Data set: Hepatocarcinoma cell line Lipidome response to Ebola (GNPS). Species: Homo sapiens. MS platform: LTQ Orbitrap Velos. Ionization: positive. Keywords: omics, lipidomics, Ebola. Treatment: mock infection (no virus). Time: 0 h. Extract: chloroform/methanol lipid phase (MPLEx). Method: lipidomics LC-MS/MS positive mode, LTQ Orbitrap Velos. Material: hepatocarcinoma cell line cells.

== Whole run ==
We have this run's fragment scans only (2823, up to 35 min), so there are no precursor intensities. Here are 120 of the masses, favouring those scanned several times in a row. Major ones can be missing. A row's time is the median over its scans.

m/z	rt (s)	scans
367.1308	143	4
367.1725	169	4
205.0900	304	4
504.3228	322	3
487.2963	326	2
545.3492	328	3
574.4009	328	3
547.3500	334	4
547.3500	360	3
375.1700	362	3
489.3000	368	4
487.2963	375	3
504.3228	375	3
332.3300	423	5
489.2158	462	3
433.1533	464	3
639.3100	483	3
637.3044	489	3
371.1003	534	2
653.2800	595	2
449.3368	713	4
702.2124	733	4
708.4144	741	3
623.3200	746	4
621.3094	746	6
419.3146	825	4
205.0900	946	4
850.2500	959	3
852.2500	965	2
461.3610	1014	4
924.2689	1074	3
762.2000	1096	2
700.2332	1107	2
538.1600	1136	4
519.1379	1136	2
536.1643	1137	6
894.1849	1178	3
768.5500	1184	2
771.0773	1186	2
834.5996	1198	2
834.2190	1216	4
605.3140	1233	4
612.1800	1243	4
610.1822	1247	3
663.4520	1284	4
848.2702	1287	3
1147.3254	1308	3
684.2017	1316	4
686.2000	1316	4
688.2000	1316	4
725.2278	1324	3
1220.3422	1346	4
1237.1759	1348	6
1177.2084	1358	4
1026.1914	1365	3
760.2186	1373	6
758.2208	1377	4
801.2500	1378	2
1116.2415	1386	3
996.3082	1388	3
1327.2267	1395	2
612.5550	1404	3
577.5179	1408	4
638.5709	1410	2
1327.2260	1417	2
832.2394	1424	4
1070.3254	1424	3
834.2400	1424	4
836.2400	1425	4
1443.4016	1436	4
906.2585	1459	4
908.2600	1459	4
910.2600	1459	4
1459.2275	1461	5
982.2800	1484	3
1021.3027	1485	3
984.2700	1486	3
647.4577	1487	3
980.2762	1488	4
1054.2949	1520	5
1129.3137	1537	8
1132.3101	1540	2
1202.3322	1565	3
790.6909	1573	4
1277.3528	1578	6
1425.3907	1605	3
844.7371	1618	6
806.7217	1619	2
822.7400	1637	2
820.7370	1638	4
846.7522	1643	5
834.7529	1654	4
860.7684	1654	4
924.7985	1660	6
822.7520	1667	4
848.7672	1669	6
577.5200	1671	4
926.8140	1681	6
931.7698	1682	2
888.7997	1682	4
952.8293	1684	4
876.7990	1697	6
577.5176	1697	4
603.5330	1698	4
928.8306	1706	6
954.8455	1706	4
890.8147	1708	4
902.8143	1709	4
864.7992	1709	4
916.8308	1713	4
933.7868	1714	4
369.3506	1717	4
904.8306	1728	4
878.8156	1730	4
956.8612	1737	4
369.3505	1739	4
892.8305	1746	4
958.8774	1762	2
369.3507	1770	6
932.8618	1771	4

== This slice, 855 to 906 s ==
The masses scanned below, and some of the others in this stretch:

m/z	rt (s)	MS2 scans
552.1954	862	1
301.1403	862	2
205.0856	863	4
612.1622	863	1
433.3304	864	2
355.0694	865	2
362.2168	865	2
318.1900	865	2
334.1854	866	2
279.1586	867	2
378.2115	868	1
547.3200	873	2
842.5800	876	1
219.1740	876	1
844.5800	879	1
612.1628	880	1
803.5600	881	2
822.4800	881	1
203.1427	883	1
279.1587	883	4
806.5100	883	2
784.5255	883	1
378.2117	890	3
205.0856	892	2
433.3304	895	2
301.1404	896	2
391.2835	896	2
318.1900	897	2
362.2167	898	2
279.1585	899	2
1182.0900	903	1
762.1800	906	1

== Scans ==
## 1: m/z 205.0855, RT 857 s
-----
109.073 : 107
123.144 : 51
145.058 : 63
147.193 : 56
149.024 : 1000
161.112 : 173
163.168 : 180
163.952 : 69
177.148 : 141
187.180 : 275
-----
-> Tentative composition C12H13O3+. A better scan would help confirm this.
Peak assignments: 149.024 = C8H5O3+ (loss of C4H8)

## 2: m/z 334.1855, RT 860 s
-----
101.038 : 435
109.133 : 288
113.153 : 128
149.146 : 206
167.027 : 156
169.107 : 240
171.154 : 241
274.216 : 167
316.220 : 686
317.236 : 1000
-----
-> Not annotated.

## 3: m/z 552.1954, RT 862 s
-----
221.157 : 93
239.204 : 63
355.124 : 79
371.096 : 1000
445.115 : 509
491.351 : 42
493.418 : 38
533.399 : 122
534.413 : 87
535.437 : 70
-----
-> Likely siloxane background ion. A better scan would help confirm this.

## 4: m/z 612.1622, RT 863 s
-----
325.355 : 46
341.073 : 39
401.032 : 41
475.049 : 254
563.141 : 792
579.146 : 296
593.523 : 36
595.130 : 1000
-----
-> Likely siloxane background ion. A better scan would help confirm this.

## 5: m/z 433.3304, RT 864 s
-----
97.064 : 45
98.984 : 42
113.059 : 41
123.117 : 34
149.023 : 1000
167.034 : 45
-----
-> Tentative composition C27H45O4+.
Peak assignments: 97.064 = C6H9O+ | 113.059 = C6H9O2+ | 149.023 = C8H5O3+ | 167.034 = C8H7O4+

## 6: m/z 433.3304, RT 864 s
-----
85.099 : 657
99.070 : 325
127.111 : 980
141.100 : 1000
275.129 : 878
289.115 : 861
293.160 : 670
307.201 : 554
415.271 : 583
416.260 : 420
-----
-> Tentative composition C27H45O4+. Much of the strong signal is not assigned to this ion.

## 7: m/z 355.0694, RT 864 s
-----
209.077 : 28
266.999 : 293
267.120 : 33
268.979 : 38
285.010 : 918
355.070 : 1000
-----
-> Likely siloxane background ion.

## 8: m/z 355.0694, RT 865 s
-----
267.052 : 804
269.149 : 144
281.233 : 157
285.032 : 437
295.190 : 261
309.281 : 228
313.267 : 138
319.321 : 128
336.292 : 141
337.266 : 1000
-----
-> Likely siloxane background ion. A better scan would help confirm this.

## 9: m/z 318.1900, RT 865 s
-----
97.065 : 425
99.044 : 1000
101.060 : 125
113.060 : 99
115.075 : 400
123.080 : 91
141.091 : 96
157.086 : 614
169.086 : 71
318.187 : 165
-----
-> Ion C15H28NO6+, likely [M+NH4]+ of C15H24O6; structure open.
Peak assignments: 97.065 = C6H9O+ | 99.044 = C5H7O2+ | 101.060 = C5H9O2+ | 113.060 = C6H9O2+ | 115.075 = C6H11O2+ | 123.080 = C8H11O+ | 141.091 = C8H13O2+ | 157.086 = C8H13O3+ | 169.086 = C9H13O3+

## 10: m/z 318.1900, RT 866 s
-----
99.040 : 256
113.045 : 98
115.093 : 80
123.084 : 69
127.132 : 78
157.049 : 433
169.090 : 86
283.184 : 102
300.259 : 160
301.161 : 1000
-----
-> Ion formula C15H28NO6+; adduct and structure open. A better scan would help confirm this.

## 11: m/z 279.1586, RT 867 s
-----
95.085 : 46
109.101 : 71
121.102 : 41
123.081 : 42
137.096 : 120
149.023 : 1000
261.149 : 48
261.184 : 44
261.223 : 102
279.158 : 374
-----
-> Ion C16H23O4+, likely [M+H]+ of C16H22O4; structure open. Class: Benzene and substituted derivatives.
Peak assignments: 95.085 = C7H11+ | 109.101 = C8H13+ | 121.102 = C9H13+ | 123.081 = C8H11O+ | 137.096 = C9H13O+ | 149.023 = C8H5O3+ | 261.149 = C16H21O3+ (loss of H2O) | 279.158 = precursor

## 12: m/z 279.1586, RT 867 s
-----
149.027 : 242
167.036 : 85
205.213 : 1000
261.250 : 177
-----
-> Ion formula C16H23O4+; adduct and structure open. A better scan would help confirm this. Much of the strong signal is not assigned to this ion.

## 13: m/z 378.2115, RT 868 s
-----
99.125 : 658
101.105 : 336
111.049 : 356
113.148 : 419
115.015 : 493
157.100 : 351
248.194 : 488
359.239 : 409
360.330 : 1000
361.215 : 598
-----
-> Not annotated.

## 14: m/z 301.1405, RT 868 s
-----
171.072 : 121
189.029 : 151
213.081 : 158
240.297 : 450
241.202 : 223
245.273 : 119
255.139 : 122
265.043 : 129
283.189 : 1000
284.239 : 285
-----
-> Tentative composition C16H22NaO4+. A better scan would help confirm this. Much of the strong signal is not assigned to this ion.

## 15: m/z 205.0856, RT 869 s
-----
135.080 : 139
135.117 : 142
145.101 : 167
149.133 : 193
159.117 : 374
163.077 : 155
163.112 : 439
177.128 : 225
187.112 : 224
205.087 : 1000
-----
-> Tentative composition C12H13O3+. A better scan would help confirm this.

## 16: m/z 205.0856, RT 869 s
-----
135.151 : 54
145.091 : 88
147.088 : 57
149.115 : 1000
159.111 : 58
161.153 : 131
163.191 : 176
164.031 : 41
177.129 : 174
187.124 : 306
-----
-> Tentative composition C12H13O3+. A better scan would help confirm this. Much of the strong signal is not assigned to this ion.

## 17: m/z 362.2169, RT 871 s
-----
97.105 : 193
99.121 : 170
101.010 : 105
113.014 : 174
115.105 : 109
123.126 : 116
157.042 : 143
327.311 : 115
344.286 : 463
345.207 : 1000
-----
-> Ion formula C17H32NO7+; adduct and structure open. A better scan would help confirm this. Much of the strong signal is not assigned to this ion.

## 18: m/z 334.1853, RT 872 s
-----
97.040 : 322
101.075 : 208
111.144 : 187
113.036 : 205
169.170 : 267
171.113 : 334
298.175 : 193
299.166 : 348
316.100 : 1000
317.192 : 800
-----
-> Low-mass fragments fit 171.113 C8H15N2O2+, 169.170 C10H21N2+, 97.040 C4H5N2O+.

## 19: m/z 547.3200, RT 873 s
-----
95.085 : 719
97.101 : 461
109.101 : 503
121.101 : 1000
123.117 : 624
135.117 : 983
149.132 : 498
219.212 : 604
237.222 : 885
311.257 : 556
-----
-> Low-mass fragments fit 149.132 C11H17+, 135.117 C10H15+, 123.117 C9H15+, 121.101 C9H13+, 109.101 C8H13+, 97.101 C7H13+, 95.085 C7H11+. Candidate ion formulas, none certain: C38H43O3+ 0.43; C26H47N2O10+ 0.13.

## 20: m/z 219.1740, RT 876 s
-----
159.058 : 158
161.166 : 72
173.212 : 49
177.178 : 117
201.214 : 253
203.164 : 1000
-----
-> Tentative composition C15H23O+. A better scan would help confirm this. Much of the strong signal is not assigned to this ion.

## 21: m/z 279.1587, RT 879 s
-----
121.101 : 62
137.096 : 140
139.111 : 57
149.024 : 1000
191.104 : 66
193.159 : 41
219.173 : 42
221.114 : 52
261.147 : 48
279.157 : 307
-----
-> Ion C16H23O4+, likely [M+H]+ of C16H22O4; structure open. Class: Benzene and substituted derivatives.
Peak assignments: 121.101 = C9H13+ | 137.096 = C9H13O+ | 139.111 = C9H15O+ | 149.024 = C8H5O3+ | 193.159 = C13H21O+ (loss of C3H2O3) | 279.157 = precursor

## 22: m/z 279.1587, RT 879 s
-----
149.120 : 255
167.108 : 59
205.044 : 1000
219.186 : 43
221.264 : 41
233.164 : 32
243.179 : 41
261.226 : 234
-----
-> Ion formula C16H23O4+; adduct and structure open. A better scan would help confirm this. Much of the strong signal is not assigned to this ion.

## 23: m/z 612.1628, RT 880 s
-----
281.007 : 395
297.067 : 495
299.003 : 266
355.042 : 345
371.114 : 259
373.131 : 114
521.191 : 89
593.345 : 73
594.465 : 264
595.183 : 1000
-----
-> Likely siloxane background ion. A better scan would help confirm this.

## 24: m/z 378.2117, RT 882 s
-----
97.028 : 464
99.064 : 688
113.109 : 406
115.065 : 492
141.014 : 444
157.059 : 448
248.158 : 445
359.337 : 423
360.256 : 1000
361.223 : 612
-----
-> Unknown.

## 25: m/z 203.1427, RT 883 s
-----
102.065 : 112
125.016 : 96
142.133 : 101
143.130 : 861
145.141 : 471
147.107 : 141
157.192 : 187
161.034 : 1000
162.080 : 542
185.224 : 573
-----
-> Tentative composition C14H19O+. A better scan would help confirm this. Much of the strong signal is not assigned to this ion.

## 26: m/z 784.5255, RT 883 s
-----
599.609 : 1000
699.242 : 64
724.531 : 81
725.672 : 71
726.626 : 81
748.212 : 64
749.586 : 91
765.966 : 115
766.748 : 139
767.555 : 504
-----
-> Tentative composition C48H70N3O6+. Another ion of the same compound would help confirm this. Much of the strong signal is not assigned to this ion.

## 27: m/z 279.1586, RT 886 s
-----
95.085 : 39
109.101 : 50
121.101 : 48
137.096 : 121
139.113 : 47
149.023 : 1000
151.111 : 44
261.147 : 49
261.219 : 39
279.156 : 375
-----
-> Ion C16H23O4+, likely [M+H]+ of C16H22O4; structure open. Class: Benzene and substituted derivatives.
Peak assignments: 109.101 = C8H13+ | 121.101 = C9H13+ | 137.096 = C9H13O+ | 149.023 = C8H5O3+ | 151.111 = C10H15O+ | 279.156 = precursor

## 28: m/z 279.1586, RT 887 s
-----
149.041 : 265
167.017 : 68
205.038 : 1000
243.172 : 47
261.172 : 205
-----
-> Ion formula C16H23O4+; adduct and structure open. A better scan would help confirm this. Much of the strong signal is not assigned to this ion.

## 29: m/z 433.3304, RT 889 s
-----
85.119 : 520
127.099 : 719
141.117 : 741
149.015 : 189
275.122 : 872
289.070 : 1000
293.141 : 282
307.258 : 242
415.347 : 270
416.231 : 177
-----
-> Tentative composition C27H45O4+. A better scan would help confirm this. Much of the strong signal is not assigned to this ion.

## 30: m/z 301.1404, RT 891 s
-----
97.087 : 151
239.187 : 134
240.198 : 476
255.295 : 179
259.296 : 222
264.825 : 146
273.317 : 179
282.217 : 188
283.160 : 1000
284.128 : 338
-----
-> Ion formula C16H22NaO4+; adduct and structure open. Another ion of the same compound would help confirm this. Much of the strong signal is not assigned to this ion.

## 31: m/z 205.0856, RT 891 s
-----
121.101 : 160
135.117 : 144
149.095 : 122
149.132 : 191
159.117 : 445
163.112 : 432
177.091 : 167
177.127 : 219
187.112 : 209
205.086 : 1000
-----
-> Tentative composition C12H13O3+. A better scan would help confirm this.

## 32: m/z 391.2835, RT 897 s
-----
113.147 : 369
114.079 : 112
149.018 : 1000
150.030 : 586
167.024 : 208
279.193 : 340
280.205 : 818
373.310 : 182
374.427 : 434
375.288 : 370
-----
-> Ion C24H39O4+, likely [M+H]+ of C24H38O4; structure open. Much of the strong signal is not assigned to this ion.

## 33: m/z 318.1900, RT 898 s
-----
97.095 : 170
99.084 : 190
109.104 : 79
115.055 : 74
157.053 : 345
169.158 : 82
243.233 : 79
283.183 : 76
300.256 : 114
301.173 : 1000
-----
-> Ion formula C15H28NO6+; adduct and structure open. A better scan would help confirm this. Much of the strong signal is not assigned to this ion.

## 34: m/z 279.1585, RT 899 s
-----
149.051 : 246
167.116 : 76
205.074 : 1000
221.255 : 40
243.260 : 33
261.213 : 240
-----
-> Ion formula C16H23O4+; adduct and structure open. A better scan would help confirm this. Much of the strong signal is not assigned to this ion.

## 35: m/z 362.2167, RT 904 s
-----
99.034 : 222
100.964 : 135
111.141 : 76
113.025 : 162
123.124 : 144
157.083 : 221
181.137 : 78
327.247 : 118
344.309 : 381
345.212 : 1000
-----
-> Ion formula C17H32NO7+; adduct and structure open. A better scan would help confirm this.

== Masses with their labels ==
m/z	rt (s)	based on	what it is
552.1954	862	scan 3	probably a siloxane background ion
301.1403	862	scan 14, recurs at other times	tentatively C16H22NaO4+ (the spectrum may be mixed) (perhaps background, or a peak's tail)
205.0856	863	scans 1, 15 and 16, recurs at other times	tentatively C12H13O3+ (perhaps background, or a peak's tail)
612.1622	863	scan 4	probably a siloxane background ion
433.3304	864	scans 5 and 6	tentatively C27H45O4+
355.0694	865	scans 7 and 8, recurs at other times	probably a siloxane background ion (perhaps background, or a peak's tail)
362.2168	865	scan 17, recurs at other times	probably C17H32NO7+ (the spectrum may be mixed) (perhaps background, or a peak's tail)
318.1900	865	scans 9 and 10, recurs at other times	probably C15H24O6 [M+NH4]+ (perhaps background, or a peak's tail)
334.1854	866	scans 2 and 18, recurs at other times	no label (perhaps background, or a peak's tail)
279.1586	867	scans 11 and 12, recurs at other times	probably C16H22O4 [M+H]+ (perhaps background, or a peak's tail)
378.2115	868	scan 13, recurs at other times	no label (perhaps background, or a peak's tail)
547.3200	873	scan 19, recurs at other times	no label (perhaps background, or a peak's tail)
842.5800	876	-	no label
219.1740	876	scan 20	tentatively C15H23O+ (the spectrum may be mixed)
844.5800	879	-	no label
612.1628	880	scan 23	probably a siloxane background ion
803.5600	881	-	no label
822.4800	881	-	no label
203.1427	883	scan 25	tentatively C14H19O+ (the spectrum may be mixed)
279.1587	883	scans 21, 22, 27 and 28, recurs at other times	probably C16H22O4 [M+H]+ (perhaps background, or a peak's tail)
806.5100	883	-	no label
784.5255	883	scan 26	tentatively C48H70N3O6+ (the spectrum may be mixed)
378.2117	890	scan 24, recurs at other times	no label (perhaps background, or a peak's tail)
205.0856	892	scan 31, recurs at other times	tentatively C12H13O3+ (perhaps background, or a peak's tail)
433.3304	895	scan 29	tentatively C27H45O4+ (the spectrum may be mixed)
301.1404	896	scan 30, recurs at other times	probably C16H22NaO4+ (the spectrum may be mixed) (perhaps background, or a peak's tail)
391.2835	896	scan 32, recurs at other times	probably C24H38O4 [M+H]+ (the spectrum may be mixed) (perhaps background, or a peak's tail)
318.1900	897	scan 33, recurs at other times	probably C15H28NO6+ (the spectrum may be mixed) (perhaps background, or a peak's tail)
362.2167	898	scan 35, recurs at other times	probably C17H32NO7+ (perhaps background, or a peak's tail)
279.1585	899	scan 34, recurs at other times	probably C16H23O4+ (the spectrum may be mixed) (perhaps background, or a peak's tail)
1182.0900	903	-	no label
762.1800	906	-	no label